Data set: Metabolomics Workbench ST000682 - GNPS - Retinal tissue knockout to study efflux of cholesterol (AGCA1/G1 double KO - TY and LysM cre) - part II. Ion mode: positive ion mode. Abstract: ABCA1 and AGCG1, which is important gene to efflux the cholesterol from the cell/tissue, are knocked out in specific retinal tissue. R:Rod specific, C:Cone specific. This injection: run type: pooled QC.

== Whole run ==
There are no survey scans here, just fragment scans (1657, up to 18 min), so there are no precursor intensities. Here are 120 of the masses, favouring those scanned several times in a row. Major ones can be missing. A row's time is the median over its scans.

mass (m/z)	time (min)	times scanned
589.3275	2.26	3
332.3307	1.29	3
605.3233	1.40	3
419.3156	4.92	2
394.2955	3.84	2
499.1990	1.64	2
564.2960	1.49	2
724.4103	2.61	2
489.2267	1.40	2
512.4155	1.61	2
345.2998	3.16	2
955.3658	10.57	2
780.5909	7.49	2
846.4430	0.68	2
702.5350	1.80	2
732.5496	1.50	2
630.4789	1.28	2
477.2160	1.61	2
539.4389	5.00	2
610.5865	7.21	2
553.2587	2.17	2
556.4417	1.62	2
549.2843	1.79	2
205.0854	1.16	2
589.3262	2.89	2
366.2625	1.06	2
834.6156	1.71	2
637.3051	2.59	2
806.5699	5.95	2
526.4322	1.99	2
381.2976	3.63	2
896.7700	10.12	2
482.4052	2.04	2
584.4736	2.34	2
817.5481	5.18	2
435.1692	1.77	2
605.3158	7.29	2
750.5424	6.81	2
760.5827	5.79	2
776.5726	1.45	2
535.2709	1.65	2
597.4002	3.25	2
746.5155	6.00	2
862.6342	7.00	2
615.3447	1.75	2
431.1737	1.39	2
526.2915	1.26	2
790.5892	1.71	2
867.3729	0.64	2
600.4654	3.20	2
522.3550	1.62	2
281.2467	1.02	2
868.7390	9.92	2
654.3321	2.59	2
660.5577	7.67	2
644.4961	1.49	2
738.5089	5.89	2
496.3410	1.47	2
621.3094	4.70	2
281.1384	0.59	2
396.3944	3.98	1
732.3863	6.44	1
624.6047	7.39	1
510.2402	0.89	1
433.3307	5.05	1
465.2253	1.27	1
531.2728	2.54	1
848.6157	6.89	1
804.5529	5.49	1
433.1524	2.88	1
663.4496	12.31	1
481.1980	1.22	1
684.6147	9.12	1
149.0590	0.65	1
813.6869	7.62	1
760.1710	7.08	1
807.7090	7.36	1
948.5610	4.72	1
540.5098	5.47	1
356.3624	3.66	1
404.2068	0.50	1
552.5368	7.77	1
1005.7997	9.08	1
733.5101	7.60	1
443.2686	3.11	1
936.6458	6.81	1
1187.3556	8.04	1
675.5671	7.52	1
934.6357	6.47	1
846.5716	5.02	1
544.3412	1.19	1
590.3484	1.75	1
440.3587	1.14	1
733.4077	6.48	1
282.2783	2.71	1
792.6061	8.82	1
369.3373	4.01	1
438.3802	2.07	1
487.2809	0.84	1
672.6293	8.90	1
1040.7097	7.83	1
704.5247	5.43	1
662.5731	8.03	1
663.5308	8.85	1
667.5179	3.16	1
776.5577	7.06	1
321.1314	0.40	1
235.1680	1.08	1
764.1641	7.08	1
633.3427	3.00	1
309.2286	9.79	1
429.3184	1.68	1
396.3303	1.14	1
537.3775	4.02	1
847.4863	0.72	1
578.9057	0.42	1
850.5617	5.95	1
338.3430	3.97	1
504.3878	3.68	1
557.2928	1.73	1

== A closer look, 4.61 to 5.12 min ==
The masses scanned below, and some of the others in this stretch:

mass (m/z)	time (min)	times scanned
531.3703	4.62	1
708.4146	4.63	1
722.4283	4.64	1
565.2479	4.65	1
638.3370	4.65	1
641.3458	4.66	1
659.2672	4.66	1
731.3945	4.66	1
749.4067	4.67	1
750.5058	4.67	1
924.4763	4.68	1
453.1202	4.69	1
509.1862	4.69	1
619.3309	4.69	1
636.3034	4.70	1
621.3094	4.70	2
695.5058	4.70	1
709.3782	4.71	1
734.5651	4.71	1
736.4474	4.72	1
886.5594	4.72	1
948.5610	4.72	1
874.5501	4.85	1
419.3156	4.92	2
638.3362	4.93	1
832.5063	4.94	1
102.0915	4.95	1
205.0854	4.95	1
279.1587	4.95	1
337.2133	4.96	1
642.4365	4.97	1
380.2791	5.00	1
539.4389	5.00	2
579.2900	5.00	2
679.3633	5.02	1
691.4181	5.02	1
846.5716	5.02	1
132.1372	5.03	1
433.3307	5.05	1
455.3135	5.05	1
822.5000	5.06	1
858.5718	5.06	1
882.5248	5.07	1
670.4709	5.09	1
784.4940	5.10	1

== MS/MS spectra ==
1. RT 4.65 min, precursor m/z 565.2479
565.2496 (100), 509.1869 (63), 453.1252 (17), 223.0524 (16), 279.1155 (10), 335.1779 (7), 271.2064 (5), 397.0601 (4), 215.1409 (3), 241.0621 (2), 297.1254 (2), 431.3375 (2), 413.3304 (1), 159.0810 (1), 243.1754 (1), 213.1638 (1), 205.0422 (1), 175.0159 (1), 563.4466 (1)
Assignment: Precursor loses C4H8 to 509.1869. Peaks explained: 509.1869 C25H35O7P2+, 453.1252 C21H27O7P2+. Ion formula probably C29H43O7P2+.

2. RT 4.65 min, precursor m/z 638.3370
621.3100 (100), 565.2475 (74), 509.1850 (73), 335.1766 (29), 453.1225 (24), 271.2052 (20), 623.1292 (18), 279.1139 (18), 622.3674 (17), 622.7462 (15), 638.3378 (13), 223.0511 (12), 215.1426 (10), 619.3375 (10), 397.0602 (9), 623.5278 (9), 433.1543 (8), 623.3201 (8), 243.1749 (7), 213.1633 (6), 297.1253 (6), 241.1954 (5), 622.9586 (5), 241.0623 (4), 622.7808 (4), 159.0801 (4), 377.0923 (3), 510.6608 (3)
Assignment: Precursor loses NH3 to 621.3100. Assigned product ions: 621.3100 C33H51O7P2+, 565.2475 C29H43O7P2+, 509.1850 C25H35O7P2+. Ion formula probably C33H54NO7P2+.
Structure candidates for C33H50O7P2 [M+NH4]+, most likely first:
  CC(C)(C)c1ccc(OP2OCC3(CO2)COP(=O)(Oc2ccc(C(C)(C)C)cc2C(C)(C)C)OC3)c(C(C)(C)C)c1 0.39
  other 0.61

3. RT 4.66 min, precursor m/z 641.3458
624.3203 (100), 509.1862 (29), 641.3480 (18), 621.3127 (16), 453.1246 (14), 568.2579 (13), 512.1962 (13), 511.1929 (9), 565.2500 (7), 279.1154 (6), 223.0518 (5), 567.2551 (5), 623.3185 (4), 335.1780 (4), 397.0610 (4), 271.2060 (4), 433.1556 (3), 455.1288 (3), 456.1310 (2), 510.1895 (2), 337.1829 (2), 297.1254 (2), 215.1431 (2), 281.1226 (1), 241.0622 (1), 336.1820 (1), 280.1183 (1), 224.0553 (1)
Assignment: Precursor loses NH3 to 624.3203. Tentative formulas, best first: C41H45N4O3+, score 0.11; C38H46FN4O4+, score 0.09. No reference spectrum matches.

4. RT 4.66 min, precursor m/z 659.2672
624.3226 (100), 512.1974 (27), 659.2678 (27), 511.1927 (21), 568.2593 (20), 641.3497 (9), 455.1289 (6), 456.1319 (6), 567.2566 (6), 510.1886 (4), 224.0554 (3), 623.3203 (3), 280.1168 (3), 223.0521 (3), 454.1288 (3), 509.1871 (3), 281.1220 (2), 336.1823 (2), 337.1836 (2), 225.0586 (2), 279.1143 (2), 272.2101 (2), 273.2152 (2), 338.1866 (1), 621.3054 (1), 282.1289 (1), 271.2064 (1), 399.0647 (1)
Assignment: Ion formula probably C33H50KO7P2+. Another ion of the same compound would help confirm this. Much of the strong signal is not assigned to this ion.

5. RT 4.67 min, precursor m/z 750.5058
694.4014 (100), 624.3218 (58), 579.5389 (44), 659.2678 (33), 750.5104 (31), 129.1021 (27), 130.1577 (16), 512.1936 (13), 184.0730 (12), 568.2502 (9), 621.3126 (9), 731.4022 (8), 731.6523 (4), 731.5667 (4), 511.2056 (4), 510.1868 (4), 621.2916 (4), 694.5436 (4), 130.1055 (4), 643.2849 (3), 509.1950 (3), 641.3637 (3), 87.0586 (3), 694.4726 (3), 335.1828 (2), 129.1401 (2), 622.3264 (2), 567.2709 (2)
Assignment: Ion formula probably C42H73NO8P+. Much of the strong signal is not assigned to this ion.

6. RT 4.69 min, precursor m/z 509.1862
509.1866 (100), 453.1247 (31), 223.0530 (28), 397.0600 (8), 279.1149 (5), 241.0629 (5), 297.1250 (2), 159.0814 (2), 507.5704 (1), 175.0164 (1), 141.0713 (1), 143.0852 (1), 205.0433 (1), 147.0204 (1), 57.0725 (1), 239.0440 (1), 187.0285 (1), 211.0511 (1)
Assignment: Likely metal adduct ion.

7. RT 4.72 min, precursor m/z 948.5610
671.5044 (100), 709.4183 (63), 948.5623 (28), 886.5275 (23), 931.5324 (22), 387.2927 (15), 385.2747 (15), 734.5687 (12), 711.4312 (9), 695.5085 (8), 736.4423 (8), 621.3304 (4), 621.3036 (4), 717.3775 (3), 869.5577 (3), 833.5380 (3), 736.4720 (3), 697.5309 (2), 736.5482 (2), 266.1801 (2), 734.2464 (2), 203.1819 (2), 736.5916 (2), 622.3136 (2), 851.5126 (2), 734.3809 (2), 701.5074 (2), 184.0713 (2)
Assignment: Precursor loses NH3 to 931.5324. Fragments: 931.5324 C51H80O13P+, 695.5085 C40H71O9+. Ion formula probably C51H83NO13P+.

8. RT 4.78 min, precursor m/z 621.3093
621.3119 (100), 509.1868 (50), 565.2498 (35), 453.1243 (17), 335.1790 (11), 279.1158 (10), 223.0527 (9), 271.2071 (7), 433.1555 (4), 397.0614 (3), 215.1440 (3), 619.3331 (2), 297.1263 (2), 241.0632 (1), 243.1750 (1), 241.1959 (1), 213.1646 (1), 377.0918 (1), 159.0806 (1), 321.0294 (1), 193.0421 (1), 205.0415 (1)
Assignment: Assigned ions: 565.2498 C29H43O7P2+, 509.1868 C25H35O7P2+, 453.1243 C21H27O7P2+, 433.1555 C19H31O7P2+, 271.2071 C19H27O+, 223.0527 C11H12O3P+. C33H51O7P2+; most likely C33H50O7P2 as [M+H]+. No structure assigned.

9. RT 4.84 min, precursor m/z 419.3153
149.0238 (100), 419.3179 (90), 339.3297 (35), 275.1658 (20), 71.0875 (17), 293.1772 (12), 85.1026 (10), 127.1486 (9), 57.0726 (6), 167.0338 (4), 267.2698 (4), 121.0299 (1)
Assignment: Fragments: 293.1772 C17H25O4+, 275.1658 C17H23O3+, 149.0238 C8H5O3+, 127.1486 C9H19+. [M+H]+ of C26H42O4; probably Diisononyl phthalate, CC(C)CCCCCCOC(=O)c1ccccc1C(=O)OCCCCCCC(C)C or a near isomer. Likely class: Benzene and substituted derivatives.

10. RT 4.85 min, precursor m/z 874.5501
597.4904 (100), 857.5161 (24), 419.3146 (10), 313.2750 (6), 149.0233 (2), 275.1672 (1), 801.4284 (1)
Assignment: Peaks explained: 857.5161 C45H78O13P+, 419.3146 C26H43O4+, 313.2750 C19H37O3+. C45H81NO13P+; most likely C45H77O13P as [M+NH4]+. No structure assigned. Likely class: Glycerophospholipids.

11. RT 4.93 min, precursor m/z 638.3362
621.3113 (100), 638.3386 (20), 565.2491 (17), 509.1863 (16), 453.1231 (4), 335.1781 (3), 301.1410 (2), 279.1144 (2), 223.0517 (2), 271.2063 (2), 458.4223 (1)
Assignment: Precursor loses NH3 to 621.3113. Assigned product ions: 621.3113 C33H51O7P2+, 565.2491 C29H43O7P2+, 509.1863 C25H35O7P2+. Ion formula probably C33H54NO7P2+.
Structure candidates for C33H50O7P2 [M+NH4]+, most likely first:
  CC(C)(C)c1ccc(OP2OCC3(CO2)COP(=O)(Oc2ccc(C(C)(C)C)cc2C(C)(C)C)OC3)c(C(C)(C)C)c1 0.39
  other 0.61

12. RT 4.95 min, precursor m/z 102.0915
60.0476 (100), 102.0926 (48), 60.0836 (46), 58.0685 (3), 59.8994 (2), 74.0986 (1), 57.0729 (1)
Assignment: Ion formula probably C5H12NO+.

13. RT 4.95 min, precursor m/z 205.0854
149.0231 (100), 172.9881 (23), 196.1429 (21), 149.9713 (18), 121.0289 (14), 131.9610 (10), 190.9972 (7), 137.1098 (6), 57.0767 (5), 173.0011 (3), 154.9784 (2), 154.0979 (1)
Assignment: Precursor loses C4H8 to 149.0231. Assigned ions: 149.0231 C8H5O3+, 121.0289 C7H5O2+. Ion formula probably C12H13O3+. Possibly formed in the source.

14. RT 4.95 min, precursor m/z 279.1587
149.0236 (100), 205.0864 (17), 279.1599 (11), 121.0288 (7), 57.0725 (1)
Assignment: Assigned ions: 205.0864 C12H13O3+, 149.0236 C8H5O3+, 121.0288 C7H5O2+. Tentatively Dibutyl phthalate, CCCCOC(=O)c1ccccc1C(=O)OCCCC or a related isomer (C16H22O4, [M+H]+). Likely class: Benzene and substituted derivatives.
Structure candidates for C16H22O4 [M+H]+, most likely first:
  Dibutyl phthalate, CCCCOC(=O)c1ccccc1C(=O)OCCCC 0.36
  Octyl hydrogen phthalate, CCCCCCCCOC(=O)c1ccccc1C(=O)O 0.08
  Butyl isobutyl phthalate, CCCCOC(=O)c1ccccc1C(=O)OCC(C)C 0.08
  Diisobutyl phthalate, CC(C)COC(=O)c1ccccc1C(=O)OCC(C)C 0.06
  other 0.42

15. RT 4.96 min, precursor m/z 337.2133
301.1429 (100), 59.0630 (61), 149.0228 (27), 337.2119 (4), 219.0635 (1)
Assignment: Likely metal adduct ion.

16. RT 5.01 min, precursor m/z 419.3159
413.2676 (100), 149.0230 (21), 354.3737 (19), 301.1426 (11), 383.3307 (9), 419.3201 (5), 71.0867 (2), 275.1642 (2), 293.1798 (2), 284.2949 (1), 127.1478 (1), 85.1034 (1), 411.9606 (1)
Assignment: Composition C26H43O4+; not identified further. This scan alone may not settle the call. Much of the strong signal is not assigned to this ion.

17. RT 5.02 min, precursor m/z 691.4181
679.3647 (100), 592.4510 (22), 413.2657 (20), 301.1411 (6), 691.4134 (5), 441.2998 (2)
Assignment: Peaks explained: 413.2657 C24H38NaO4+, 301.1411 C16H22NaO4+. C40H60NaO8+; most likely C40H60O8 as [M+Na]+. No structure assigned. Much of the strong signal is not assigned to this ion.

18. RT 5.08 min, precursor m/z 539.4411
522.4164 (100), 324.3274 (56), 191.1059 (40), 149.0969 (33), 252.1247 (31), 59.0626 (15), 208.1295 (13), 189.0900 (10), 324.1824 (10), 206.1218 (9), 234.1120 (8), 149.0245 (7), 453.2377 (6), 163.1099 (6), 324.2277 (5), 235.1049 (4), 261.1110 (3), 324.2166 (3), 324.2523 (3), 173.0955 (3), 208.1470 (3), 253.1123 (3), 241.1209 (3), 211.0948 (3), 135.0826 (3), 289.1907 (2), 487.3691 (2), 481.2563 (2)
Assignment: Precursor loses NH3 to 522.4164. Fragment formulas: 522.4164 C31H56NO5+, 324.3274 C21H42NO+, 252.1247 C13H18NO4+, 234.1120 C13H16NO3+, 191.1059 C12H15O2+, 149.0969 C10H13O+. Ion formula probably C31H59N2O5+.

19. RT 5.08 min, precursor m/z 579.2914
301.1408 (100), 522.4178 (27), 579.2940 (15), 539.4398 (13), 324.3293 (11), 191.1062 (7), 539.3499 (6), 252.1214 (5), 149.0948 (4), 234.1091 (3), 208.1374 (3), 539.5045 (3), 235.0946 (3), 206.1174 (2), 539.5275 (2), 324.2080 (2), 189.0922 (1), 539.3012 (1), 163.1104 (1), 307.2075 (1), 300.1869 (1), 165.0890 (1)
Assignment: Composition C32H44NaO8+; not identified further. This scan alone may not settle the call.

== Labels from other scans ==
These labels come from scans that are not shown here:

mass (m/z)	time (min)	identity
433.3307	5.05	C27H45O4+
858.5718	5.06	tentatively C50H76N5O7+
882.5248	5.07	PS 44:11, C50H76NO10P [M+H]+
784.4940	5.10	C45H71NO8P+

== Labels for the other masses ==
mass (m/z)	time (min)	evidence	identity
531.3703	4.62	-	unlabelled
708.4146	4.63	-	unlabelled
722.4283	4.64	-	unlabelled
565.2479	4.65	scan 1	tentatively C29H43O7P2+
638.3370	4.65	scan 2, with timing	probably [M+NH4]+ of the molecule that gives 621.3094 (C33H50O7P2)
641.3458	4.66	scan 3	unlabelled
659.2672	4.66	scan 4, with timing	probably [M+K]+ of the molecule that gives 621.3094 (C33H50O7P2)
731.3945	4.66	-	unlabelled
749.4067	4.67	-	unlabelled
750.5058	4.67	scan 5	tentatively C42H73NO8P+ (the spectrum may be mixed)
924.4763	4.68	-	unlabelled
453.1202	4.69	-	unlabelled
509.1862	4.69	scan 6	probably a metal adduct ion
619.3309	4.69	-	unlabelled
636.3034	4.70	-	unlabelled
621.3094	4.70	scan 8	probably C33H50O7P2 [M+H]+
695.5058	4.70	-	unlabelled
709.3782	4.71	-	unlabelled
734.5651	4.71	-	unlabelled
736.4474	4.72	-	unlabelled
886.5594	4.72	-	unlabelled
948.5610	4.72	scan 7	tentatively C51H83NO13P+
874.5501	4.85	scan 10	probably C45H77O13P [M+NH4]+
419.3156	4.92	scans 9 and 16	likely Diisononyl phthalate or an isomer, C26H42O4 [M+H]+, usually a lab contaminant
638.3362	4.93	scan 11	tentatively C33H54NO7P2+
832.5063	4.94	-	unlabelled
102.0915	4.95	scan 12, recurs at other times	tentatively C5H12NO+ (perhaps background, or a peak's tail)
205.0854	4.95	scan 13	tentatively C12H13O3+
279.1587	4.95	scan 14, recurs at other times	tentatively Dibutyl phthalate or an isomer, C16H22O4 [M+H]+, usually a lab contaminant (perhaps background, or a peak's tail)
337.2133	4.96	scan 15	probably a metal adduct ion
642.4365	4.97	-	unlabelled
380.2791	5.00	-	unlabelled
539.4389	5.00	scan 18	tentatively C31H59N2O5+
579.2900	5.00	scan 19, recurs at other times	probably C32H44NaO8+ (perhaps background, or a peak's tail)
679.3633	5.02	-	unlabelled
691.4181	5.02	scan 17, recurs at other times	probably C40H60O8 [M+Na]+ (the spectrum may be mixed) (perhaps background, or a peak's tail)
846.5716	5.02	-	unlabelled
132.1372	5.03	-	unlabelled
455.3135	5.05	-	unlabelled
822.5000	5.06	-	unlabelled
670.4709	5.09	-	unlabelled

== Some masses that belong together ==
- At 4.70 min, 3 masses probably come from one molecule, C33H50O7P2: 621.3094 [M+H]+, 638.3370 [M+NH4]+ and 659.2672 [M+K]+.